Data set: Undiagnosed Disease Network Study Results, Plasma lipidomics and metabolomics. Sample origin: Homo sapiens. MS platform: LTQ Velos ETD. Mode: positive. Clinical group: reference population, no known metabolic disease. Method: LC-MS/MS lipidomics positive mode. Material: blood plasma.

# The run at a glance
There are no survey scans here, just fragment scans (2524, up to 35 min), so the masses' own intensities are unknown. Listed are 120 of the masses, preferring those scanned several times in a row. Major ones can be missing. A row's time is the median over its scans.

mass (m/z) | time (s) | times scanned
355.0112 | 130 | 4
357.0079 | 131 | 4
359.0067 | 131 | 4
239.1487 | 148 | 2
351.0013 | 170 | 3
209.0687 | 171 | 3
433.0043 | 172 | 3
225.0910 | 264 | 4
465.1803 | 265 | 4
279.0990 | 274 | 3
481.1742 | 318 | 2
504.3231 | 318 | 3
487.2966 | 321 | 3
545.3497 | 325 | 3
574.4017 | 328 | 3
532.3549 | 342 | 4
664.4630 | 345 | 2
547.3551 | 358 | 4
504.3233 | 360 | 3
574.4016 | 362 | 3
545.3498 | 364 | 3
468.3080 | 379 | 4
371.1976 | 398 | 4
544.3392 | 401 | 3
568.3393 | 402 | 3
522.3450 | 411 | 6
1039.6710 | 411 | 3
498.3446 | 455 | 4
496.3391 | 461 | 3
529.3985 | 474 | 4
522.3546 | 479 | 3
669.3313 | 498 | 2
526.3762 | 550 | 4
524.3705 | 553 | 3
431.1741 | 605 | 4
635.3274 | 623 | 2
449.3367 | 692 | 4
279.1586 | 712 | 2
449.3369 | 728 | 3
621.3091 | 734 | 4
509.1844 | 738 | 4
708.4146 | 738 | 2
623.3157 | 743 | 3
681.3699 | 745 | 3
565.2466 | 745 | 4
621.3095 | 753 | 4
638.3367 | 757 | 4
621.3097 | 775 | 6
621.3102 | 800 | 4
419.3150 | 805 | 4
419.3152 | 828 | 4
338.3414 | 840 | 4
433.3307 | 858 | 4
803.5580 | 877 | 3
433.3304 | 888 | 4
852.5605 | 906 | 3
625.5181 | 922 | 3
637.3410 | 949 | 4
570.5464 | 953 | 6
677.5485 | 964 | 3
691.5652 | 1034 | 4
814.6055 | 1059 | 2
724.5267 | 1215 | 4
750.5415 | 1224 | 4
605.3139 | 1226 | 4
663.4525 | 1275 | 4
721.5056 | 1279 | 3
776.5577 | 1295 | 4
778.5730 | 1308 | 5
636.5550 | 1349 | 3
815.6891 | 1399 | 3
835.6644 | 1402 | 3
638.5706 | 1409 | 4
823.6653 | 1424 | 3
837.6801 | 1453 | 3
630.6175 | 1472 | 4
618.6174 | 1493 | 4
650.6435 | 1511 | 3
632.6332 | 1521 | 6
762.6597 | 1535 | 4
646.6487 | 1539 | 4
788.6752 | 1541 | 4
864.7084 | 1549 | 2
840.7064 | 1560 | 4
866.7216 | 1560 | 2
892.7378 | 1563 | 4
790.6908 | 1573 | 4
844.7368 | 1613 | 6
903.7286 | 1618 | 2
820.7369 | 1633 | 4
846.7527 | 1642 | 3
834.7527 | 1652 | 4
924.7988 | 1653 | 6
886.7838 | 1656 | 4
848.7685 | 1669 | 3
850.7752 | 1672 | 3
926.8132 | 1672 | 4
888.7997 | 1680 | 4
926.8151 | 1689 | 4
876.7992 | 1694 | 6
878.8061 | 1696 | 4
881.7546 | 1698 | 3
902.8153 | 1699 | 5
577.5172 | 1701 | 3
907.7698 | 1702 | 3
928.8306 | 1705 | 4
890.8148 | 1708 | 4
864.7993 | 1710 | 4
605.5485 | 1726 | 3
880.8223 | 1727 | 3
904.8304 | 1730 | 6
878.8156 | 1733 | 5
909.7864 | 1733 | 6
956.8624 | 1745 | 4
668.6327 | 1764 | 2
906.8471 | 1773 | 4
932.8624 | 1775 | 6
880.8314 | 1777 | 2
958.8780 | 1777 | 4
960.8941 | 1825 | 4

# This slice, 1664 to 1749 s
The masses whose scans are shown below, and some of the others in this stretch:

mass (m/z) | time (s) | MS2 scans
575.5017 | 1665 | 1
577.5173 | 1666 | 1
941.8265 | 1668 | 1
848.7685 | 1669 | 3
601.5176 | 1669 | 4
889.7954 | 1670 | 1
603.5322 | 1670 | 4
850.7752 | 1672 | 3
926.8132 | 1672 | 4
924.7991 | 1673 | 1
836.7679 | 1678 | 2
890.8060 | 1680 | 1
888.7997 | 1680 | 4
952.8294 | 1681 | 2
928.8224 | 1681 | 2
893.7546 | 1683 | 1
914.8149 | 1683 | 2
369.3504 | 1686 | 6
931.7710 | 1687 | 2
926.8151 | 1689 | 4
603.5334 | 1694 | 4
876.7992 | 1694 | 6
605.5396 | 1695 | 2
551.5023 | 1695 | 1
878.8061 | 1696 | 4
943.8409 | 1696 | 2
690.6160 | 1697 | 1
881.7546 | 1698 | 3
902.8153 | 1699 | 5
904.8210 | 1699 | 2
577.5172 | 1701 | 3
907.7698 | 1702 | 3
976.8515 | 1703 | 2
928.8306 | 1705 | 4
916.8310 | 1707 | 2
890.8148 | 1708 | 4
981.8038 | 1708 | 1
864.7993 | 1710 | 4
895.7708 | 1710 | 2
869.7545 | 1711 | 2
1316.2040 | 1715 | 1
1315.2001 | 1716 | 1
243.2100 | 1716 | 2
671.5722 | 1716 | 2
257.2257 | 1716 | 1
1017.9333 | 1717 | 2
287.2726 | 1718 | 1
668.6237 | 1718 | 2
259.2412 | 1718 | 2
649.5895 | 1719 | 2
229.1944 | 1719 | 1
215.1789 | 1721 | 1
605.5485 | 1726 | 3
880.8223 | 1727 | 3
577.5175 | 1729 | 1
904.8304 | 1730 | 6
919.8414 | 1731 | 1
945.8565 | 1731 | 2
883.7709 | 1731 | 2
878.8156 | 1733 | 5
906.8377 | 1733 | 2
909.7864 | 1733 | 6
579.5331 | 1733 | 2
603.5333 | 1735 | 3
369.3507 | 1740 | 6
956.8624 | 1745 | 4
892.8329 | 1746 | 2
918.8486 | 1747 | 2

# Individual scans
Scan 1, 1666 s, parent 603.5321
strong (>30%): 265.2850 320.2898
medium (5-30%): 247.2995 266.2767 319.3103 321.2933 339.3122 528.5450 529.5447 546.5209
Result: Tentative composition C39H71O4+. A better scan would help confirm this.

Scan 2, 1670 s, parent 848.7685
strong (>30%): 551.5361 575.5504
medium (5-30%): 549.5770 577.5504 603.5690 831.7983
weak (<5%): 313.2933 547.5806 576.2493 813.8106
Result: Tentative composition C53H102NO6+.

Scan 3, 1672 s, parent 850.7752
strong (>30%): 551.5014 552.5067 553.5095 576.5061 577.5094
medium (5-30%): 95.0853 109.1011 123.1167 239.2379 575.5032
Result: The ion is C53H102NO6+. The selected precursor is its M+2 isotope peak.

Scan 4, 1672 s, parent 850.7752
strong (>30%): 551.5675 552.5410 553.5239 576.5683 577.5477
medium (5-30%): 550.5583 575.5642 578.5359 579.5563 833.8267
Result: The ion is C53H102NO6+. The selected precursor is its M+2 isotope peak.

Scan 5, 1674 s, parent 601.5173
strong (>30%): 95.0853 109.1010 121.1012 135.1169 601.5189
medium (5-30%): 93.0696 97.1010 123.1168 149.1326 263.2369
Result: Tentative composition C39H69O4+.
Peaks:
93.0696: C7H9+
95.0853: C7H11+
97.1010: C7H13+
109.1010: C8H13+
121.1012: C9H13+
123.1168: C9H15+
135.1169: C10H15+
149.1326: C11H17+
263.2369: C18H31O+
601.5189: precursor

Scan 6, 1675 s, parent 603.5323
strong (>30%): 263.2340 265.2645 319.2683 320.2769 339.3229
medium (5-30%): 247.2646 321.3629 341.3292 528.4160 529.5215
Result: Tentative composition C39H71O4+. A better scan would help confirm this.

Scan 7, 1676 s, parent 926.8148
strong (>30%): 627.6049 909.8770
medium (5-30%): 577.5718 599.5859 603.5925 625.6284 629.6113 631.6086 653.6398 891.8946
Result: The ion is C59H108NO6+. A better scan would help confirm this. Some main peaks are unassigned, so the spectrum may be mixed.

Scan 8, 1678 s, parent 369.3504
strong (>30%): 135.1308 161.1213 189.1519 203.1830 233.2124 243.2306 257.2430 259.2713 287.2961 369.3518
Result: The ion is C27H45+. A better scan would help confirm this. Some main peaks are unassigned, so the spectrum may be mixed.

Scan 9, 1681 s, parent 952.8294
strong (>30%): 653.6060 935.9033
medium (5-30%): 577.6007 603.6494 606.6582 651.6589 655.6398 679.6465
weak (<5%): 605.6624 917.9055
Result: Tentative composition C61H110NO6+. Some main peaks are unassigned, so the spectrum may be mixed.

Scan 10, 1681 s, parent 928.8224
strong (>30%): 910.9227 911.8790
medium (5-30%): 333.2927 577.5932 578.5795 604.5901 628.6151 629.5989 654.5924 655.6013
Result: The ion is C59H108NO6+. The selected precursor is its M+2 isotope peak.

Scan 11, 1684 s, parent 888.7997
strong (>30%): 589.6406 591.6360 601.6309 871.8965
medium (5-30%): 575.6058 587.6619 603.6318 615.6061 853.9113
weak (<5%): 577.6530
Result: Tentative composition C56H106NO6+.

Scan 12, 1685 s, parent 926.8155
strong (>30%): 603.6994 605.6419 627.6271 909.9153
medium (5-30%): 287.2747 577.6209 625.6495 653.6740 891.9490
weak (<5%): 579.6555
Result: The ion is C59H108NO6+.

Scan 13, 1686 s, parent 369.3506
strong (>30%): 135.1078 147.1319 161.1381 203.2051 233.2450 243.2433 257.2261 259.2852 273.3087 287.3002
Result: Tentative composition C27H45+. A better scan would help confirm this. Some main peaks are unassigned, so the spectrum may be mixed.

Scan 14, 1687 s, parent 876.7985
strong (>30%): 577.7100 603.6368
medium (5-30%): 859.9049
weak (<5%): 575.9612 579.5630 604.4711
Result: Tentative composition C55H106NO6+. A better scan would help confirm this.

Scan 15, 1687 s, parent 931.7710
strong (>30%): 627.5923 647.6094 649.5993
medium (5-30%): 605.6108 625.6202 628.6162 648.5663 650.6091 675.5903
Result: Likely formula C59H104O6 ([M+Na]+, ion C59H104NaO6+). Likely class: Glycerolipids. A better scan would help confirm this.
Peaks:
627.5923: C39H79O5+

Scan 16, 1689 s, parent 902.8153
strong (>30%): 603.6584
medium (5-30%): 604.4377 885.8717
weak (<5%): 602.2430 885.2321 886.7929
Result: The ion is C57H108NO6+.

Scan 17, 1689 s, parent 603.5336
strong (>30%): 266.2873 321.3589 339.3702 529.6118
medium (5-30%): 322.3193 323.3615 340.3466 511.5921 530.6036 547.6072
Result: The ion is C39H71O4+. A better scan would help confirm this.

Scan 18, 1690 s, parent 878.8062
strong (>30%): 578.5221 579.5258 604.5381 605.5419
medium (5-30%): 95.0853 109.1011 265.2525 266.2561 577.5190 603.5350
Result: Tentative composition C55H106NO6+. The selected precursor is its M+2 isotope peak.

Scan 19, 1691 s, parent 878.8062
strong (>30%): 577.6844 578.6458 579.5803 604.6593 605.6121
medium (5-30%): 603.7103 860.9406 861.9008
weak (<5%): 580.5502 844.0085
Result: Tentative composition C55H106NO6+. The selected precursor is its M+2 isotope peak.

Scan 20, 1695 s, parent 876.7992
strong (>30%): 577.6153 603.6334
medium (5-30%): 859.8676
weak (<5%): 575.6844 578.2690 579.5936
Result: The ion is C55H106NO6+. A better scan would help confirm this.

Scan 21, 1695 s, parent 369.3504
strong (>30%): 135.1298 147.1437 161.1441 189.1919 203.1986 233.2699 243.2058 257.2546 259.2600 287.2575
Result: Tentative composition C27H45+. A better scan would help confirm this. Some main peaks are unassigned, so the spectrum may be mixed.

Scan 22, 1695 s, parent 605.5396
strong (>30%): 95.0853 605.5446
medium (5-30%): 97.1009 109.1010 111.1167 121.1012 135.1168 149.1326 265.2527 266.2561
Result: By mass alone: 149.1326 C11H17+, 135.1168 C10H15+, 121.1012 C9H13+, 111.1167 C8H15+, 109.1010 C8H13+, 97.1009 C7H13+, 95.0853 C7H11+. Tentative formulas, best first: C41H69N2O+ 0.20.

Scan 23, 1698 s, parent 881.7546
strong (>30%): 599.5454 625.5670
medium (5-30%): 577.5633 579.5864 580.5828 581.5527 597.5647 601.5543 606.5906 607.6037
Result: The ion is C55H102NaO6+. A better scan would help confirm this.

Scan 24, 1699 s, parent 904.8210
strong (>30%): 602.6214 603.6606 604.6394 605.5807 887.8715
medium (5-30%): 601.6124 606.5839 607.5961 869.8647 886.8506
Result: Tentative composition C57H108NO6+. The selected precursor is its M+2 isotope peak.

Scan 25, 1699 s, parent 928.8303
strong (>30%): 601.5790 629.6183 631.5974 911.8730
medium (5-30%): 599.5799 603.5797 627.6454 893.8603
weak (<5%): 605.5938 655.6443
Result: The ion is C59H110NO6+. A better scan would help confirm this.

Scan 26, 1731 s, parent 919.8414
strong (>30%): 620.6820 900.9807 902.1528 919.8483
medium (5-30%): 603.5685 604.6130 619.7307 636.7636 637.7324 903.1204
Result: Tentative composition C57H111N2O6+. This ion alone may not settle the call.

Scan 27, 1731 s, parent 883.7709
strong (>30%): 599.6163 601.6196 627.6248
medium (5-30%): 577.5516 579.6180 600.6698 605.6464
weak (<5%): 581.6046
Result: The ion is C55H104NaO6+. A better scan would help confirm this.

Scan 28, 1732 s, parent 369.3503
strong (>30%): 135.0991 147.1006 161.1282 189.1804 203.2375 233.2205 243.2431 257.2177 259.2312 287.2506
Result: Tentative composition C27H45+. A better scan would help confirm this. Some main peaks are unassigned, so the spectrum may be mixed.

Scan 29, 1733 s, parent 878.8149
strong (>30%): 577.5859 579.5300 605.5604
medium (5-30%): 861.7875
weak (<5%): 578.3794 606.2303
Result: The ion is C55H108NO6+. A better scan would help confirm this.

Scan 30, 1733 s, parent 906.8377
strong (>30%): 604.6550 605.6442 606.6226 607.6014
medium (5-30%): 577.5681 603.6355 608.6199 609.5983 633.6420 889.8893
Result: The ion is C57H110NO6+. The selected precursor is its M+2 isotope peak.

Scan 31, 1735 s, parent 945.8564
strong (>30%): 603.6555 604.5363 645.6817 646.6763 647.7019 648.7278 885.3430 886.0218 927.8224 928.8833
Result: Tentative composition C59H113N2O6+. This ion alone may not settle the call.

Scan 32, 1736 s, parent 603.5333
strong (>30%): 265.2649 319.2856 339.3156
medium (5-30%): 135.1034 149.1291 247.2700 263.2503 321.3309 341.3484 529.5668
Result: Tentative composition C39H71O4+.

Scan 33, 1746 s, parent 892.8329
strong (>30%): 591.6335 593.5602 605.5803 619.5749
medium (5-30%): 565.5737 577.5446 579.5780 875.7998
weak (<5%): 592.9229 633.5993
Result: Tentative composition C56H110NO6+.

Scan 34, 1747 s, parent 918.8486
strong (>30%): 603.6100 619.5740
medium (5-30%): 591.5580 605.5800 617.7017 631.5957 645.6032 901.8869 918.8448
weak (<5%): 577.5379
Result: Tentative composition C58H112NO6+.

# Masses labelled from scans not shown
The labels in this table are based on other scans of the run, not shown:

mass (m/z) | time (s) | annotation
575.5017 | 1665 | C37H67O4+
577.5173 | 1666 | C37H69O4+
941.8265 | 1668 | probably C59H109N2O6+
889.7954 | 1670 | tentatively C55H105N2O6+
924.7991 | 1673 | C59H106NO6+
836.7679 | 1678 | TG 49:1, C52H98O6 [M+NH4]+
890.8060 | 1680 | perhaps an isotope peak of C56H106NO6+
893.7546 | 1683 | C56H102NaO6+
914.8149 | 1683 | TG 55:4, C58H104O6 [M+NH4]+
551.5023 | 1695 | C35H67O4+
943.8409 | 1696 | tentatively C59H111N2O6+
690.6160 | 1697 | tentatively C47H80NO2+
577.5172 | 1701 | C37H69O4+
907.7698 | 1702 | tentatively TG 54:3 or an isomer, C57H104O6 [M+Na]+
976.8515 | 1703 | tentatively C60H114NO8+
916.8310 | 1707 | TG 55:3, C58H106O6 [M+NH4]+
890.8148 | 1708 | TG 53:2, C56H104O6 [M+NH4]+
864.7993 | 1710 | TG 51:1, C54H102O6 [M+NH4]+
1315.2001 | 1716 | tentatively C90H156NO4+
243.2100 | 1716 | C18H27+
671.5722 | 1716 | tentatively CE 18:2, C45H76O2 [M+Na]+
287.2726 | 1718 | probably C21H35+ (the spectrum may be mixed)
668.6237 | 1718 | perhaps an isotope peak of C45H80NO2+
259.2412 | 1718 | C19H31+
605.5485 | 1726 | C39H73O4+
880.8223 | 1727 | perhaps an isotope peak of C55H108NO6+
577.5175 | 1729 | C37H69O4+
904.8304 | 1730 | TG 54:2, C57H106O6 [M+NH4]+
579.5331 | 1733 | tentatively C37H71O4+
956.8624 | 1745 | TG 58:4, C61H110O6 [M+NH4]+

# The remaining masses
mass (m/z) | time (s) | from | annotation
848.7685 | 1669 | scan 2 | tentatively C53H102NO6+
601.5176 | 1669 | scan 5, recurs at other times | tentatively C39H69O4+ (perhaps background, or a peak's tail)
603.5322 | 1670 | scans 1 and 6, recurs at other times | tentatively C39H71O4+ (perhaps background, or a peak's tail)
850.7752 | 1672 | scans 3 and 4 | perhaps an isotope peak of C53H102NO6+
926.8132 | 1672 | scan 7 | probably C59H108NO6+ (the spectrum may be mixed)
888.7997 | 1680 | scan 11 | tentatively C56H106NO6+
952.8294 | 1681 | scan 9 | tentatively C61H110NO6+ (the spectrum may be mixed)
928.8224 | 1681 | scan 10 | perhaps an isotope peak of C59H108NO6+
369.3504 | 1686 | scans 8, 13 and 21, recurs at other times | probably C27H45+ (the spectrum may be mixed) (perhaps background, or a peak's tail)
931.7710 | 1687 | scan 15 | probably C59H104O6 [M+Na]+
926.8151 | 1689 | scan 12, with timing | probably [M+NH4]+ of the molecule that gives 931.7710 (C59H104O6)
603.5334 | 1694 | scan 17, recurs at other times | probably C39H71O4+ (perhaps background, or a peak's tail)
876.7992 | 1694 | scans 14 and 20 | tentatively C55H106NO6+
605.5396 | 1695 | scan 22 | unassigned
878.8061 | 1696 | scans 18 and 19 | perhaps an isotope peak of C55H106NO6+
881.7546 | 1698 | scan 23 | probably C55H102NaO6+
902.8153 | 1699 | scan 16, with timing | probably [M+NH4]+ of the molecule that gives 907.7698 (tentatively TG 54:3 or an isomer)
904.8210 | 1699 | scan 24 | perhaps an isotope peak of C57H108NO6+
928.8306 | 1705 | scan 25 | probably C59H110NO6+
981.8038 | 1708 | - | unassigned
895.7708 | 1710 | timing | probably [M+Na]+ of the molecule that gives 890.8148 (TG 53:2)
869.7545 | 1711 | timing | probably [M+Na]+ of the molecule that gives 864.7993 (TG 51:1)
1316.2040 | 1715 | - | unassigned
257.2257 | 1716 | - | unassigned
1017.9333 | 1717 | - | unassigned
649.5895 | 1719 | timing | probably [M+H]+ of the molecule that gives 671.5722 (tentatively CE 18:2)
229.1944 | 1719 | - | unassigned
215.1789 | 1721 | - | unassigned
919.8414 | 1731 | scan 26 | tentatively C57H111N2O6+
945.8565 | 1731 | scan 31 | tentatively C59H113N2O6+
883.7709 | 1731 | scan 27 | probably C55H104NaO6+
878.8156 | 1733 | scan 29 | probably C55H108NO6+
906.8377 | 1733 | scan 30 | perhaps an isotope peak of C57H110NO6+
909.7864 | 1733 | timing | probably [M+Na]+ of the molecule that gives 904.8304 (TG 54:2)
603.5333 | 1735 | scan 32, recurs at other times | tentatively C39H71O4+ (perhaps background, or a peak's tail)
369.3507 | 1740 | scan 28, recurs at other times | tentatively C27H45+ (the spectrum may be mixed) (perhaps background, or a peak's tail)
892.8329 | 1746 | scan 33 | tentatively C56H110NO6+
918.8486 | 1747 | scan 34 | tentatively C58H112NO6+

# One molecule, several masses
- At 1687 s, 2 masses probably come from one molecule, C59H104O6: 931.7710 [M+Na]+ and 926.8151 [M+NH4]+.
- At 1702 s, 2 masses probably come from one molecule, tentatively TG 54:3 or an isomer (C57H104O6): 907.7698 [M+Na]+ and 902.8153 [M+NH4]+.
- At 1708 s, 2 masses probably come from one molecule, TG 53:2 (C56H104O6): 890.8148 [M+NH4]+ and 895.7708 [M+Na]+.
- At 1710 s, 2 masses probably come from one molecule, TG 51:1 (C54H102O6): 864.7993 [M+NH4]+ and 869.7545 [M+Na]+.
- At 1716 s, 2 masses probably come from one molecule, tentatively CE 18:2 (C45H76O2): 671.5722 [M+Na]+ and 649.5895 [M+H]+.
- At 1730 s, 2 masses probably come from one molecule, TG 54:2 (C57H106O6): 904.8304 [M+NH4]+ and 909.7864 [M+Na]+.